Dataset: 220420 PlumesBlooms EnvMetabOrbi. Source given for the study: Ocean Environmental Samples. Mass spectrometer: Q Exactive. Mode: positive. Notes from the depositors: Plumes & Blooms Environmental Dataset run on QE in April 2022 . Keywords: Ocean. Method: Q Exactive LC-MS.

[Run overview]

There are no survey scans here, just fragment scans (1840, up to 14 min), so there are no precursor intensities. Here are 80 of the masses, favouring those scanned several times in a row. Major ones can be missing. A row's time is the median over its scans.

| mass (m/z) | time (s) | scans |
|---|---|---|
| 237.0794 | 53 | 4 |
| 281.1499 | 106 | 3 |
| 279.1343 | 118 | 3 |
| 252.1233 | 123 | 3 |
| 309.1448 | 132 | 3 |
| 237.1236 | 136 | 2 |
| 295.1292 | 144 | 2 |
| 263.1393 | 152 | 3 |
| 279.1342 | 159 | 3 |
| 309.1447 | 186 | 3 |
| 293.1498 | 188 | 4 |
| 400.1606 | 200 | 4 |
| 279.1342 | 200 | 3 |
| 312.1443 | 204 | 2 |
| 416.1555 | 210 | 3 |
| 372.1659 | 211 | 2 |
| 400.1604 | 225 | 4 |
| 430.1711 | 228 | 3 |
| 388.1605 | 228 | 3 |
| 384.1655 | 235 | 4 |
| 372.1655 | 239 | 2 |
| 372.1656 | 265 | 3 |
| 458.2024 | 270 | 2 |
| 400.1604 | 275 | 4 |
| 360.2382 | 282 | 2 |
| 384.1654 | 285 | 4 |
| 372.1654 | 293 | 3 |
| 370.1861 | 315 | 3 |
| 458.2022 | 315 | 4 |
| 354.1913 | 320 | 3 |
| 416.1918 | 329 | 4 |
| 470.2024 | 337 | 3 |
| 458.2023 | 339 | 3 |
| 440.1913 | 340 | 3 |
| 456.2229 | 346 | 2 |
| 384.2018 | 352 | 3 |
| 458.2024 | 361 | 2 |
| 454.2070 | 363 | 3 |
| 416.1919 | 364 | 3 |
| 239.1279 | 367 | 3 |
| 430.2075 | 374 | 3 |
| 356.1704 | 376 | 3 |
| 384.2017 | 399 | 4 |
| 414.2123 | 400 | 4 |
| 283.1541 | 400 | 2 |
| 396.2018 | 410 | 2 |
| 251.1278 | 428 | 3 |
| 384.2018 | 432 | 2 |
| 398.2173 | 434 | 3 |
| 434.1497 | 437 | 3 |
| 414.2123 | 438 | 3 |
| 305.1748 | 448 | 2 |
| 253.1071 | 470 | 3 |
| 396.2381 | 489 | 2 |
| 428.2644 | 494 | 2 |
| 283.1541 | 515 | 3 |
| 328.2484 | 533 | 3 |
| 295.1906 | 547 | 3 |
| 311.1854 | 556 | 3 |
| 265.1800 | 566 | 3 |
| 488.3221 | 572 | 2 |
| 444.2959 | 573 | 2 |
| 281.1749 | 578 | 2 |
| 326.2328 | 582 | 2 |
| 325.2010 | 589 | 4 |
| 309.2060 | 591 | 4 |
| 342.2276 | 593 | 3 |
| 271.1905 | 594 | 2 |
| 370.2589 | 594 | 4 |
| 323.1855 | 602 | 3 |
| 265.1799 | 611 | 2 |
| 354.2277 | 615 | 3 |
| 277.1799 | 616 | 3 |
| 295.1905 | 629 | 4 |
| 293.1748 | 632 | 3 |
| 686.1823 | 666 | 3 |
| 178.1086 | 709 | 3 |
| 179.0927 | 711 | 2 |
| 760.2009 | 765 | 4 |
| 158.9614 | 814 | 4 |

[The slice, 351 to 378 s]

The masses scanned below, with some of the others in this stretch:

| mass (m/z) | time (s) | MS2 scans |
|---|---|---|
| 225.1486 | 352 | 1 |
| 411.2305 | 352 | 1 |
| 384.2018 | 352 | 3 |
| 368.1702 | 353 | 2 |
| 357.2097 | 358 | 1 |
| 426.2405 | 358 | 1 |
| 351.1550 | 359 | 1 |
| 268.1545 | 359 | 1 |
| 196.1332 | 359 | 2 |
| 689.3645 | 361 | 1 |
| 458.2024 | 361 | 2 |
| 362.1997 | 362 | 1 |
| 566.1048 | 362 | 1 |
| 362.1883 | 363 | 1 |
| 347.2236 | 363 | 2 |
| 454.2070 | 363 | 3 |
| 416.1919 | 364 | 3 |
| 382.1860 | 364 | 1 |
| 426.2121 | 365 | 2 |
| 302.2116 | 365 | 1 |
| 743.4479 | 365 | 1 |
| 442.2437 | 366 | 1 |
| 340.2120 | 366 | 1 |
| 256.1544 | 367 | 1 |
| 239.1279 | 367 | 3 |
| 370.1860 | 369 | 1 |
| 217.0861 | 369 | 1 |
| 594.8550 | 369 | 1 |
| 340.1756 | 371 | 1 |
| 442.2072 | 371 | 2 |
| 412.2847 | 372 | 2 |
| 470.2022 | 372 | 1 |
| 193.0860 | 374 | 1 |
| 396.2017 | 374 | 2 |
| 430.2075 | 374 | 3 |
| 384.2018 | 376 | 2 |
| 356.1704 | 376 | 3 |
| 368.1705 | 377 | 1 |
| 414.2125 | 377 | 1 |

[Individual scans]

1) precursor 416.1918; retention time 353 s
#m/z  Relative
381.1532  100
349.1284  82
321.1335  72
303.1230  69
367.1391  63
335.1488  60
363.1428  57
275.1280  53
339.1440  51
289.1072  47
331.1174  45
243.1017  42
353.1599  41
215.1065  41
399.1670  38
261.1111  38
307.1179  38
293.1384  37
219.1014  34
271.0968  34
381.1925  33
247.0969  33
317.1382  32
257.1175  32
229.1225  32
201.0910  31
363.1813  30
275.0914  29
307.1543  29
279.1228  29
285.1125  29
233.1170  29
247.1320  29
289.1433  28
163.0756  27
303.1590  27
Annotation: C19H30NO9+; most likely C19H26O9 as [M+NH4]+. No structure assigned.
Annotated peaks: 163.0756: C10H11O2+; 201.0910: C13H13O2+; 215.1065: C14H15O2+; 219.1014: C13H15O3+; 233.1170: C14H17O3+; 257.1175: C16H17O3+; 271.0968: C16H15O4+; 275.1280: C16H19O4+; 279.1228: C15H19O5+; 285.1125: C17H17O4+; 289.1072: C16H17O5+; 289.1433: C17H21O4+; 293.1384: C16H21O5+; 303.1230: C17H19O5+; 303.1590: C18H23O4+; 307.1179: C16H19O6+; 307.1543: C17H23O5+; 317.1382: C18H21O5+; 321.1335: C17H21O6+; 331.1174: C18H19O6+; 335.1488: C18H23O6+; 339.1440: C17H23O7+ loss of C2H7NO2; 349.1284: C18H21O7+; 353.1599: C18H25O7+ loss of CH5NO2; 367.1391: C18H23O8+

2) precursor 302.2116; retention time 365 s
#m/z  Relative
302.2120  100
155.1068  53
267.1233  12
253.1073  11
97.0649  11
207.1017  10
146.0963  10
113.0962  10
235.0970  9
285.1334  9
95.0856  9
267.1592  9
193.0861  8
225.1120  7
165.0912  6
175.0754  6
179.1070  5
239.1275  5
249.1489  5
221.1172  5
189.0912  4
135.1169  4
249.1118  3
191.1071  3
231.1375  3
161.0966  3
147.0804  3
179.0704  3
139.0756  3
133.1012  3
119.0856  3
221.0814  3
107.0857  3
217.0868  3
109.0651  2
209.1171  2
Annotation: Tentative composition C19H28NO2+.
Annotated peaks: 95.0856: C7H11+; 97.0649: C6H9O+; 107.0857: C8H11+; 109.0651: C7H9O+; 113.0962: C7H13O+; 119.0856: C9H11+; 133.1012: C10H13+; 135.1169: C10H15+; 139.0756: C8H11O2+; 146.0963: C10H12N+; 147.0804: C10H11O+; 155.1068: C9H15O2+; 161.0966: C11H13O+; 165.0912: C10H13O2+; 175.0754: C11H11O2+; 179.1070: C11H15O2+; 189.0912: C12H13O2+; 191.1071: C12H15O2+; 231.1375: C15H19O2+ loss of C4H9N; 302.2120: C19H28NO2+ (precursor)

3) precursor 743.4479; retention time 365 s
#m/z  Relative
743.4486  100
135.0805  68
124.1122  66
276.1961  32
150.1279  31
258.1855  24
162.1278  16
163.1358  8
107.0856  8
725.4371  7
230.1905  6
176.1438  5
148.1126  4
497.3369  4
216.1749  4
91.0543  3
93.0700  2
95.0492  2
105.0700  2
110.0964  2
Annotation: Mass differences fit H2O to 725.4371. Candidate ion formulas, none certain: C41H63N2O10+ 0.58. Top candidate: [M+H]+ of C41H62N2O10. Assuming C41H63N2O10+: assigned ions: 725.4371 C41H61N2O9+, 497.3369 C30H45N2O4+, 276.1961 C17H26NO2+, 258.1855 C17H24NO+, 230.1905 C16H24N+, 216.1749 C15H22N+, 176.1438 C12H18N+, 162.1278 C11H16N+, 150.1279 C10H16N+, 148.1126 C10H14N+, 135.0805 C9H11O+, 124.1122 C8H14N+, 107.0856 C8H11+, 91.0543 C7H7+. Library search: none.

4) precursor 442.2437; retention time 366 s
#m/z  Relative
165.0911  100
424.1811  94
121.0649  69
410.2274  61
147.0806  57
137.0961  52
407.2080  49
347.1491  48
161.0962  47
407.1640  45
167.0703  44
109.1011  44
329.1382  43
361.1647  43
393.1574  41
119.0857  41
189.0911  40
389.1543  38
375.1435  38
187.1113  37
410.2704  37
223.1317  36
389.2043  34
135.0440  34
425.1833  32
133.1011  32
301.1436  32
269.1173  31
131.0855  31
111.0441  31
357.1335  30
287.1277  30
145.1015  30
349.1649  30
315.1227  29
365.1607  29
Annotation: Tentative composition C22H36NO8+.
Annotated peaks: 109.1011: C8H13+; 111.0441: C6H7O2+; 119.0857: C9H11+; 121.0649: C8H9O+; 131.0855: C10H11+; 133.1011: C10H13+; 135.0440: C8H7O2+; 137.0961: C9H13O+; 145.1015: C11H13+; 147.0806: C10H11O+; 161.0962: C11H13O+; 165.0911: C10H13O2+; 167.0703: C9H11O3+; 187.1113: C13H15O+; 189.0911: C12H13O2+; 329.1382: C19H21O5+; 347.1491: C19H23O6+; 349.1649: C19H25O6+; 361.1647: C20H25O6+; 365.1607: C19H25O7+; 389.2043: C18H31NO8+•

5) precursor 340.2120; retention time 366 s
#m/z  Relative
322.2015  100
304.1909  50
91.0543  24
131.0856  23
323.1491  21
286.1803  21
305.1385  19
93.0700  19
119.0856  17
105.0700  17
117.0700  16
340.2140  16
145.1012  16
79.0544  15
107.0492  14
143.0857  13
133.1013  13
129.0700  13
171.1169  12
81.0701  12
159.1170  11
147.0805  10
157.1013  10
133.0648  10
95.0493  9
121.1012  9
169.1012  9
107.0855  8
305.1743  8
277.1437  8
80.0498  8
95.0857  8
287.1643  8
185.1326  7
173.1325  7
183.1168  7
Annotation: The ion is C18H30NO5+.
Annotated peaks: 79.0544: C6H7+; 80.0498: C5H6N+; 81.0701: C6H9+; 91.0543: C7H7+; 93.0700: C7H9+; 95.0493: C6H7O+; 95.0857: C7H11+; 105.0700: C8H9+; 107.0492: C7H7O+; 107.0855: C8H11+; 117.0700: C9H9+; 119.0856: C9H11+; 121.1012: C9H13+; 129.0700: C10H9+; 131.0856: C10H11+; 133.0648: C9H9O+; 133.1013: C10H13+; 143.0857: C11H11+; 145.1012: C11H13+; 147.0805: C10H11O+; 157.1013: C12H13+; 159.1170: C12H15+; 169.1012: C13H13+; 171.1169: C13H15+; 173.1325: C13H17+; 183.1168: C14H15+; 185.1326: C14H17+; 277.1437: C16H21O4+; 286.1803: C18H24NO2+ loss of 3 H2O; 287.1643: C18H23O3+ loss of 2 H2O + NH3; 304.1909: C18H26NO3+ loss of 2 H2O; 305.1743: C18H25O4+ loss of H2O + NH3; 322.2015: C18H28NO4+ loss of H2O; 340.2140: C18H30NO5+ (precursor)

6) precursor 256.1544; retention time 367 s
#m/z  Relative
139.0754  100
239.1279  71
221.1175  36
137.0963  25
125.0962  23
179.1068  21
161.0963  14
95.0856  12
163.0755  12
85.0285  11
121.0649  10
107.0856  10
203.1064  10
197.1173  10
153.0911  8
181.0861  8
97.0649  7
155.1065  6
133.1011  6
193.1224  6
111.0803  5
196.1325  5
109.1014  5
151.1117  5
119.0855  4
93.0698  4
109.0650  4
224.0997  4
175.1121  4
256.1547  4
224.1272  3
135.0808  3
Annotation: C13H22NO4+; most likely C13H18O4 as [M+NH4]+. No structure assigned.
Annotated peaks: 85.0285: C4H5O2+; 95.0856: C7H11+; 97.0649: C6H9O+; 107.0856: C8H11+; 109.1014: C8H13+; 111.0803: C7H11O+; 119.0855: C9H11+; 121.0649: C8H9O+; 125.0962: C8H13O+; 133.1011: C10H13+; 137.0963: C9H13O+; 139.0754: C8H11O2+; 151.1117: C10H15O+; 153.0911: C9H13O2+; 155.1065: C9H15O2+; 161.0963: C11H13O+; 163.0755: C10H11O2+; 179.1068: C11H15O2+ loss of C2H7NO2; 181.0861: C10H13O3+ loss of C3H9NO; 193.1224: C12H17O2+ loss of CH5NO2; 196.1325: C11H18NO2+ loss of C2H4O2; 197.1173: C11H17O3+ loss of C2H5NO; 203.1064: C13H15O2+ loss of 2 H2O + NH3; 221.1175: C13H17O3+ loss of H2O + NH3; 239.1279: C13H19O4+ loss of NH3; 256.1547: C13H22NO4+ (precursor)

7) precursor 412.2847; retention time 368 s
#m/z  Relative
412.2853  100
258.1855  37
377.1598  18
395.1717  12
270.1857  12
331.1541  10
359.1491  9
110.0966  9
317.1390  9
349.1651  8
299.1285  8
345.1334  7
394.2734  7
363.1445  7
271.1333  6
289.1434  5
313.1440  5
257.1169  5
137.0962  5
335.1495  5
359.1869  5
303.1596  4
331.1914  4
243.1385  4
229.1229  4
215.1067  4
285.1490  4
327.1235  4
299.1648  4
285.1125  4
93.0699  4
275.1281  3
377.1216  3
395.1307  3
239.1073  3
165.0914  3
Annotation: The ion is C26H38NO3+.

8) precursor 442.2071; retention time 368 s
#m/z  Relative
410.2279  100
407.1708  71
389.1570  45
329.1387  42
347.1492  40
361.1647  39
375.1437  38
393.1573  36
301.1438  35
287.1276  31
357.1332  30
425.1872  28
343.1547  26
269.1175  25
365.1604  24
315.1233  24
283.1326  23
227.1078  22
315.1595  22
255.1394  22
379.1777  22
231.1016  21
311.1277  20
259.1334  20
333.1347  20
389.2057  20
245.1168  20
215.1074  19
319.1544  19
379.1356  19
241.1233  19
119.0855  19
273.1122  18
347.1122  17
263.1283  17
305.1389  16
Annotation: C21H32NO9+; most likely C21H28O9 as [M+NH4]+. No structure assigned.
Annotated peaks: 119.0855: C9H11+; 215.1074: C14H15O2+; 231.1016: C14H15O3+; 241.1233: C16H17O2+; 245.1168: C15H17O3+; 259.1334: C16H19O3+; 263.1283: C15H19O4+; 283.1326: C18H19O3+; 301.1438: C18H21O4+; 305.1389: C17H21O5+; 311.1277: C19H19O4+; 315.1233: C18H19O5+; 315.1595: C19H23O4+; 319.1544: C18H23O5+; 329.1387: C19H21O5+; 343.1547: C20H23O5+; 347.1122: C18H19O7+; 347.1492: C19H23O6+; 357.1332: C20H21O6+; 361.1647: C20H25O6+; 365.1604: C19H25O7+ loss of C2H7NO2; 375.1437: C20H23O7+; 389.2057: C18H31NO8+•; 407.1708: C21H27O8+ loss of H2O + NH3

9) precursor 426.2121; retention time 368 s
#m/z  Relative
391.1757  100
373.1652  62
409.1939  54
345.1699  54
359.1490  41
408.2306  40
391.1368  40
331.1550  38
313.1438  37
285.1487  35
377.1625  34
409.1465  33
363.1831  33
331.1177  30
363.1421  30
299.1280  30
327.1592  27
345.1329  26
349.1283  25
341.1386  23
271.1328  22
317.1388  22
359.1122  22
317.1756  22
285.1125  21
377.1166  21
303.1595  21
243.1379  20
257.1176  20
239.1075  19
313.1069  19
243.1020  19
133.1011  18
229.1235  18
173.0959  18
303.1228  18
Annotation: C21H32NO8+; most likely C21H28O8 as [M+NH4]+. No structure assigned.
Annotated peaks: 133.1011: C10H13+; 173.0959: C12H13O+; 229.1235: C15H17O2+; 243.1379: C16H19O2+; 285.1487: C18H21O3+; 299.1280: C18H19O4+; 303.1595: C18H23O4+; 313.1069: C18H17O5+; 313.1438: C19H21O4+; 317.1388: C18H21O5+; 317.1756: C19H25O4+; 327.1592: C20H23O4+; 331.1177: C18H19O6+; 331.1550: C19H23O5+; 341.1386: C20H21O5+; 345.1329: C19H21O6+; 345.1699: C20H25O5+; 349.1283: C18H21O7+; 359.1490: C20H23O6+; 373.1652: C21H25O6+ loss of 2 H2O + NH3; 391.1757: C21H27O7+ loss of H2O + NH3

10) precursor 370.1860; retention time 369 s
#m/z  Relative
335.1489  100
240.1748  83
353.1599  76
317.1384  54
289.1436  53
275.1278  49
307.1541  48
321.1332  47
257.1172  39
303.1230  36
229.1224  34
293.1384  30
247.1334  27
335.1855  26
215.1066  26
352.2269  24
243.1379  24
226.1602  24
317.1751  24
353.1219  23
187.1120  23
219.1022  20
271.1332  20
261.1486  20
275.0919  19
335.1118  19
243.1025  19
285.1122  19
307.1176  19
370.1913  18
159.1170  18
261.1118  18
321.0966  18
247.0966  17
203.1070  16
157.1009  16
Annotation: The ion is C18H28NO7+.
Annotated peaks: 157.1009: C12H13+; 159.1170: C12H15+; 187.1120: C13H15O+; 203.1070: C13H15O2+; 219.1022: C13H15O3+; 226.1602: C16H20N+; 229.1224: C15H17O2+; 240.1748: C17H22N+; 243.1025: C15H15O3+; 243.1379: C16H19O2+; 247.1334: C15H19O3+; 257.1172: C16H17O3+; 261.1118: C15H17O4+; 261.1486: C16H21O3+; 271.1332: C17H19O3+; 275.0919: C15H15O5+; 275.1278: C16H19O4+; 285.1122: C17H17O4+; 289.1436: C17H21O4+; 293.1384: C16H21O5+ loss of C2H7NO2; 303.1230: C17H19O5+; 307.1176: C16H19O6+; 307.1541: C17H23O5+ loss of CH5NO2; 317.1384: C18H21O5+ loss of 2 H2O + NH3; 321.1332: C17H21O6+; 335.1489: C18H23O6+ loss of H2O + NH3; 353.1599: C18H25O7+ loss of NH3

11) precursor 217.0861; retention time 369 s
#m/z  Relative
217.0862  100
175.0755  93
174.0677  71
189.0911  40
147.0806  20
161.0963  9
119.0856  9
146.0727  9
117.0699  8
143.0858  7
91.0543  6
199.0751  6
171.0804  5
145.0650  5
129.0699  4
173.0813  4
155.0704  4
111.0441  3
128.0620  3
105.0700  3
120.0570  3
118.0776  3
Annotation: The ion is C13H13O3+.
Annotated peaks: 91.0543: C7H7+; 117.0699: C9H9+; 119.0856: C9H11+ loss of C4H2O3; 129.0699: C10H9+ loss of C3H4O3; 143.0858: C11H11+ loss of C2H2O3; 145.0650: C10H9O+ loss of C3H4O2; 147.0806: C10H11O+ loss of C3H2O2; 161.0963: C11H13O+ loss of C2O2; 171.0804: C12H11O+ loss of CH2O2; 174.0677: C11H10O2+•; 175.0755: C11H11O2+ loss of C2H2O; 189.0911: C12H13O2+ loss of CO; 199.0751: C13H11O2+ loss of H2O; 217.0862: C13H13O3+ (precursor)

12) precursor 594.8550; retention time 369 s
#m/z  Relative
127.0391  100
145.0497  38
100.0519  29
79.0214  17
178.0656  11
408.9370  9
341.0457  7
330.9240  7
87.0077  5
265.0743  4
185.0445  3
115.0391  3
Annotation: Fragments with one fitting formula: 145.0497 C6H9O4+, 127.0391 C6H7O3+, 87.0077 C3H3O3+. Formula: undetermined. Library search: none.

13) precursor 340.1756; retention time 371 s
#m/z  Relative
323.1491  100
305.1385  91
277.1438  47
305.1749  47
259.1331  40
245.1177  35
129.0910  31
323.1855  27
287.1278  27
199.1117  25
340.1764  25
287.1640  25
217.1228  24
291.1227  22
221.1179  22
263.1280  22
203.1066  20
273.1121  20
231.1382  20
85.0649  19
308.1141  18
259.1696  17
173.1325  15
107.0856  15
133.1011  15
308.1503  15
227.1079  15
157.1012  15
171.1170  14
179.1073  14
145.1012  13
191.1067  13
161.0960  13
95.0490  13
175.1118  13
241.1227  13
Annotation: The ion is C17H26NO6+.
Annotated peaks: 85.0649: C5H9O+; 95.0490: C6H7O+; 107.0856: C8H11+; 129.0910: C7H13O2+; 133.1011: C10H13+; 145.1012: C11H13+; 157.1012: C12H13+; 161.0960: C11H13O+; 171.1170: C13H15+; 173.1325: C13H17+; 175.1118: C12H15O+; 179.1073: C11H15O2+; 191.1067: C12H15O2+; 199.1117: C14H15O+; 203.1066: C13H15O2+; 217.1228: C14H17O2+; 221.1179: C13H17O3+; 231.1382: C15H19O2+; 241.1227: C16H17O2+; 245.1177: C15H17O3+; 259.1331: C16H19O3+; 263.1280: C15H19O4+ loss of C2H7NO2; 273.1121: C16H17O4+; 277.1438: C16H21O4+ loss of CH5NO2; 287.1278: C17H19O4+ loss of 2 H2O + NH3; 291.1227: C16H19O5+; 305.1385: C17H21O5+ loss of H2O + NH3; 308.1503: C16H22NO5+ loss of CH4O; 323.1491: C17H23O6+ loss of NH3; 340.1764: C17H26NO6+ (precursor)

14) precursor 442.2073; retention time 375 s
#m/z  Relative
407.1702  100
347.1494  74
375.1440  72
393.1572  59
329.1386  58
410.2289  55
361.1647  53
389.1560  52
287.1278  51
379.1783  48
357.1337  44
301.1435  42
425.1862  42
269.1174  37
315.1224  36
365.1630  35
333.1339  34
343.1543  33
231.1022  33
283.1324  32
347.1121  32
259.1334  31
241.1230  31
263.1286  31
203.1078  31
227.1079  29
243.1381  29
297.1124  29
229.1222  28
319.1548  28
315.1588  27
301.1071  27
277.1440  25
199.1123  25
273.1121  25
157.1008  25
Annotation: C21H32NO9+; most likely C21H28O9 as [M+NH4]+. No structure assigned.
Annotated peaks: 157.1008: C12H13+; 199.1123: C14H15O+; 203.1078: C13H15O2+; 229.1222: C15H17O2+; 231.1022: C14H15O3+; 241.1230: C16H17O2+; 243.1381: C16H19O2+; 259.1334: C16H19O3+; 263.1286: C15H19O4+; 277.1440: C16H21O4+; 283.1324: C18H19O3+; 297.1124: C18H17O4+; 301.1435: C18H21O4+; 315.1224: C18H19O5+; 315.1588: C19H23O4+; 319.1548: C18H23O5+; 329.1386: C19H21O5+; 333.1339: C18H21O6+; 343.1543: C20H23O5+; 347.1121: C18H19O7+; 347.1494: C19H23O6+; 357.1337: C20H21O6+; 361.1647: C20H25O6+; 375.1440: C20H23O7+; 407.1702: C21H27O8+ loss of H2O + NH3

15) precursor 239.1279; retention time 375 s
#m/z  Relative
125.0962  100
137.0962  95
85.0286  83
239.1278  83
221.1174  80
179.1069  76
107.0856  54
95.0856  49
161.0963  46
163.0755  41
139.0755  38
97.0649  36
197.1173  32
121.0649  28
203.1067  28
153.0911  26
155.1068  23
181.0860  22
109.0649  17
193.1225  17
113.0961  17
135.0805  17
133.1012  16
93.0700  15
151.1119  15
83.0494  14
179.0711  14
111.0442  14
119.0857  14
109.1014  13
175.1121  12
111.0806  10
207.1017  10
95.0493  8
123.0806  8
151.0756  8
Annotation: Elutes with scan 6, and the two masses fit one molecule, C13H18O4, as [M+NH4]+ there and [M+H]+ here. That would make the ion C13H19O4+.
Annotated peaks: 83.0494: C5H7O+; 85.0286: C4H5O2+; 93.0700: C7H9+; 95.0493: C6H7O+; 95.0856: C7H11+; 97.0649: C6H9O+; 107.0856: C8H11+; 109.0649: C7H9O+; 109.1014: C8H13+; 111.0442: C6H7O2+; 111.0806: C7H11O+; 113.0961: C7H13O+; 119.0857: C9H11+; 121.0649: C8H9O+; 123.0806: C8H11O+; 125.0962: C8H13O+; 133.1012: C10H13+; 135.0805: C9H11O+; 137.0962: C9H13O+; 139.0755: C8H11O2+; 151.0756: C9H11O2+ loss of C4H8O2; 151.1119: C10H15O+ loss of C3H4O3; 153.0911: C9H13O2+ loss of C4H6O2; 155.1068: C9H15O2+ loss of C4H4O2; 161.0963: C11H13O+ loss of C2H6O3; 163.0755: C10H11O2+ loss of C3H8O2; 175.1121: C12H15O+ loss of CH2O2 + H2O; 179.0711: C10H11O3+ loss of C3H8O; 179.1069: C11H15O2+ loss of C2H4O2; 181.0860: C10H13O3+ loss of C3H6O; 193.1225: C12H17O2+ loss of CH2O2; 197.1173: C11H17O3+ loss of C2H2O; 203.1067: C13H15O2+ loss of 2 H2O; 207.1017: C12H15O3+ loss of CH4O; 221.1174: C13H17O3+ loss of H2O; 239.1278: C13H19O4+ (precursor)

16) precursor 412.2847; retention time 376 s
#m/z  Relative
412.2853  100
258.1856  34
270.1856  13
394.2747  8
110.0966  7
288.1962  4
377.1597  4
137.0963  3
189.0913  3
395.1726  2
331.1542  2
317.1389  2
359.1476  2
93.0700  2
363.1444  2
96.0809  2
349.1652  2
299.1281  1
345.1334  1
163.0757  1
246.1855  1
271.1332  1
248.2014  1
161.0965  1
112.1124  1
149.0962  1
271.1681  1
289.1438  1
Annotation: The ion is C26H38NO3+.
Annotated peaks: 93.0700: C7H9+; 96.0809: C6H10N+; 110.0966: C7H12N+; 137.0963: C9H13O+; 163.0757: C10H11O2+; 189.0913: C12H13O2+; 258.1856: C17H24NO+; 270.1856: C18H24NO+; 288.1962: C18H26NO2+; 394.2747: C26H36NO2+ loss of H2O; 412.2853: C26H38NO3+ (precursor)

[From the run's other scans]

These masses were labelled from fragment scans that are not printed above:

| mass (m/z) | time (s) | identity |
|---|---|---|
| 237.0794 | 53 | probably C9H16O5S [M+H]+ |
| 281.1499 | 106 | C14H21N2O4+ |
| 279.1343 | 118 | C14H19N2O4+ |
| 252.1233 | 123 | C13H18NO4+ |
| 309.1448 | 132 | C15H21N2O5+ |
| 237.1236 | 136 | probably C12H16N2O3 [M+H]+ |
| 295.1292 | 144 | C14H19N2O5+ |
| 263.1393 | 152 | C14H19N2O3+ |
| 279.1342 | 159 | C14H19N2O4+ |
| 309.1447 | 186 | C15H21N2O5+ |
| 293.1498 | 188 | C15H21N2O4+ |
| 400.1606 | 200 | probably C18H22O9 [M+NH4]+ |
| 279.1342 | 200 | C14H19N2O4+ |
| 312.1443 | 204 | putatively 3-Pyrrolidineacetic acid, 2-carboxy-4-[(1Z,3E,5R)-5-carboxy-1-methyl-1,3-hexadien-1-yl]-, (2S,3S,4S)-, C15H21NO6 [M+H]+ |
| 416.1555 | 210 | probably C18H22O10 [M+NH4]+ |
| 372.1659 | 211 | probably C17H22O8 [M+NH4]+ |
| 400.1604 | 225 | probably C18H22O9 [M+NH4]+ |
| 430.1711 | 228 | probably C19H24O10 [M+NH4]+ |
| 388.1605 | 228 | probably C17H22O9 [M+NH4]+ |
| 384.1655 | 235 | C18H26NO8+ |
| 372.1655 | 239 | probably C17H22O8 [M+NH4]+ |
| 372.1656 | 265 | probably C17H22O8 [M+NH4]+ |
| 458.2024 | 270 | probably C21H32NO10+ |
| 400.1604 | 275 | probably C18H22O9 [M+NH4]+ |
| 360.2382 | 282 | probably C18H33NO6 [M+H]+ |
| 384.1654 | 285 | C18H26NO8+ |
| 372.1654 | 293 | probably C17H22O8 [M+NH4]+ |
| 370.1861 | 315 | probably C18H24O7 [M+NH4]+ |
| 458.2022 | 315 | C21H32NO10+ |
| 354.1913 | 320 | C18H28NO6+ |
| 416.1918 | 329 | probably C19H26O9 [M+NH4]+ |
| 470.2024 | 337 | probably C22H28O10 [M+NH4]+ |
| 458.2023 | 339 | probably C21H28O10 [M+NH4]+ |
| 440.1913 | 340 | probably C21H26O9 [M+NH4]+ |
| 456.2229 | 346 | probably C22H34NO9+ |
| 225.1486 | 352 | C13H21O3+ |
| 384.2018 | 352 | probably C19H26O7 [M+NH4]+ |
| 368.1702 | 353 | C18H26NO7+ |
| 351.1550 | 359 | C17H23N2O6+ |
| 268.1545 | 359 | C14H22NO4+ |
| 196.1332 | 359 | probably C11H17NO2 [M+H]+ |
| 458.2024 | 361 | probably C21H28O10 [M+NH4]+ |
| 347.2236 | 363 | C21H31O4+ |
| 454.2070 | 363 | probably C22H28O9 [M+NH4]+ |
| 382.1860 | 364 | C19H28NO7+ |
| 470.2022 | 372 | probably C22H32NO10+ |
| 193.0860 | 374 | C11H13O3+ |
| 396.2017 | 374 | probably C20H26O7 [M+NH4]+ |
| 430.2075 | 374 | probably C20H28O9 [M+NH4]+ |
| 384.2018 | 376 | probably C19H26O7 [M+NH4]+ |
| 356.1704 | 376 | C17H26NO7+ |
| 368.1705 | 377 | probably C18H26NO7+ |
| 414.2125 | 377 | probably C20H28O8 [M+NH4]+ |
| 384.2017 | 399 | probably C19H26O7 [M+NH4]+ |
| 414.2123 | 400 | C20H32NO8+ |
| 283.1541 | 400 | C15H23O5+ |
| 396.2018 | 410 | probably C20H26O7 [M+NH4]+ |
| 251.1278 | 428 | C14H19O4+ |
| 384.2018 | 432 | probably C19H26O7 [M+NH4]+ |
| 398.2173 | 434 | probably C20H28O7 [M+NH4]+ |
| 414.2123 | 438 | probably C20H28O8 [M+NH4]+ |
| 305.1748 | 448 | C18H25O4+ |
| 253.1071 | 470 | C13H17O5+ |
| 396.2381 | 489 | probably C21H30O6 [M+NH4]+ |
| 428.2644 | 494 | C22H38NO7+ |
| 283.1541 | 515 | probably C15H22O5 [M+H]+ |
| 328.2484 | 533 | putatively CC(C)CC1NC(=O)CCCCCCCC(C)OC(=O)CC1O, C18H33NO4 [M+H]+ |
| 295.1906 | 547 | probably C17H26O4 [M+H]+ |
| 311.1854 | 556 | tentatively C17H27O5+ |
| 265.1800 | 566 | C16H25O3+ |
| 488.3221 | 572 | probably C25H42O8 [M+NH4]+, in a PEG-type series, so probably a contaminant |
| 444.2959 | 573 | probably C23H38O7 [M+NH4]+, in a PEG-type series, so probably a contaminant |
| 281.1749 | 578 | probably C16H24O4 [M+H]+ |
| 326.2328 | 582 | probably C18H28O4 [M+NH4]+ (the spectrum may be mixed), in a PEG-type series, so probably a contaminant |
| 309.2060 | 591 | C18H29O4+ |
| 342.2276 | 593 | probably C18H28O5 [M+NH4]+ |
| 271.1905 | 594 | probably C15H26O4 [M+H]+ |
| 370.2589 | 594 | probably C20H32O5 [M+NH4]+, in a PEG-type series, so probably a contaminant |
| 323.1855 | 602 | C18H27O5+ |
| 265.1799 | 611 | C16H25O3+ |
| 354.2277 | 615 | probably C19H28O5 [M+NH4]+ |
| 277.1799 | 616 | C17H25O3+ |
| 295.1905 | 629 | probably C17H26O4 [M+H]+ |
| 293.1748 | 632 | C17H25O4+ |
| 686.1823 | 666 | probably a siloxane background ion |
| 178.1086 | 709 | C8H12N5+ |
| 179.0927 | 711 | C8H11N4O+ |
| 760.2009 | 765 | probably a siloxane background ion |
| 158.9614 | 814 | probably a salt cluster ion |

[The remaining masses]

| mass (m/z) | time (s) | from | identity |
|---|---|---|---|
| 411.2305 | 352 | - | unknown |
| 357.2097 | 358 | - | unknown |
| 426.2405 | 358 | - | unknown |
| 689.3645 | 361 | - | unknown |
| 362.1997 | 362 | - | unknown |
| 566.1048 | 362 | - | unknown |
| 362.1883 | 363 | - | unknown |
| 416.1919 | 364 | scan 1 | probably C19H26O9 [M+NH4]+ |
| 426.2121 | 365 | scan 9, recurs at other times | probably C21H28O8 [M+NH4]+ (perhaps background, or a peak's tail) |
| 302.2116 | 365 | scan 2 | tentatively C19H28NO2+ |
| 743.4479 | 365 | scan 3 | unknown |
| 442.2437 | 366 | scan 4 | tentatively C22H36NO8+ |
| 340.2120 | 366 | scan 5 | C18H30NO5+ |
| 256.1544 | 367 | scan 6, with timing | probably [M+NH4]+ of the molecule that gives 239.1279 (C13H18O4) |
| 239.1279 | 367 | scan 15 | probably C13H18O4 [M+H]+ |
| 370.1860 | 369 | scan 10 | C18H28NO7+ |
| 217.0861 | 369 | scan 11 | C13H13O3+ |
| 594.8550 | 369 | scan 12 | unknown |
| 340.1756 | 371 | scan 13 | C17H26NO6+ |
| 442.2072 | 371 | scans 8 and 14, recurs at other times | probably C21H28O9 [M+NH4]+ (perhaps background, or a peak's tail) |
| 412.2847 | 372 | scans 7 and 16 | probably C26H38NO3+ |
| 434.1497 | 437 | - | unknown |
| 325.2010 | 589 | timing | probably [M+H]+ of the molecule that gives 342.2276 (C18H28O5) |

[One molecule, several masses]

- At 367 s, 2 masses probably come from one molecule, C13H18O4: 239.1279 [M+H]+ and 256.1544 [M+NH4]+.
- At 593 s, 2 masses probably come from one molecule, C18H28O5: 342.2276 [M+NH4]+ and 325.2010 [M+H]+.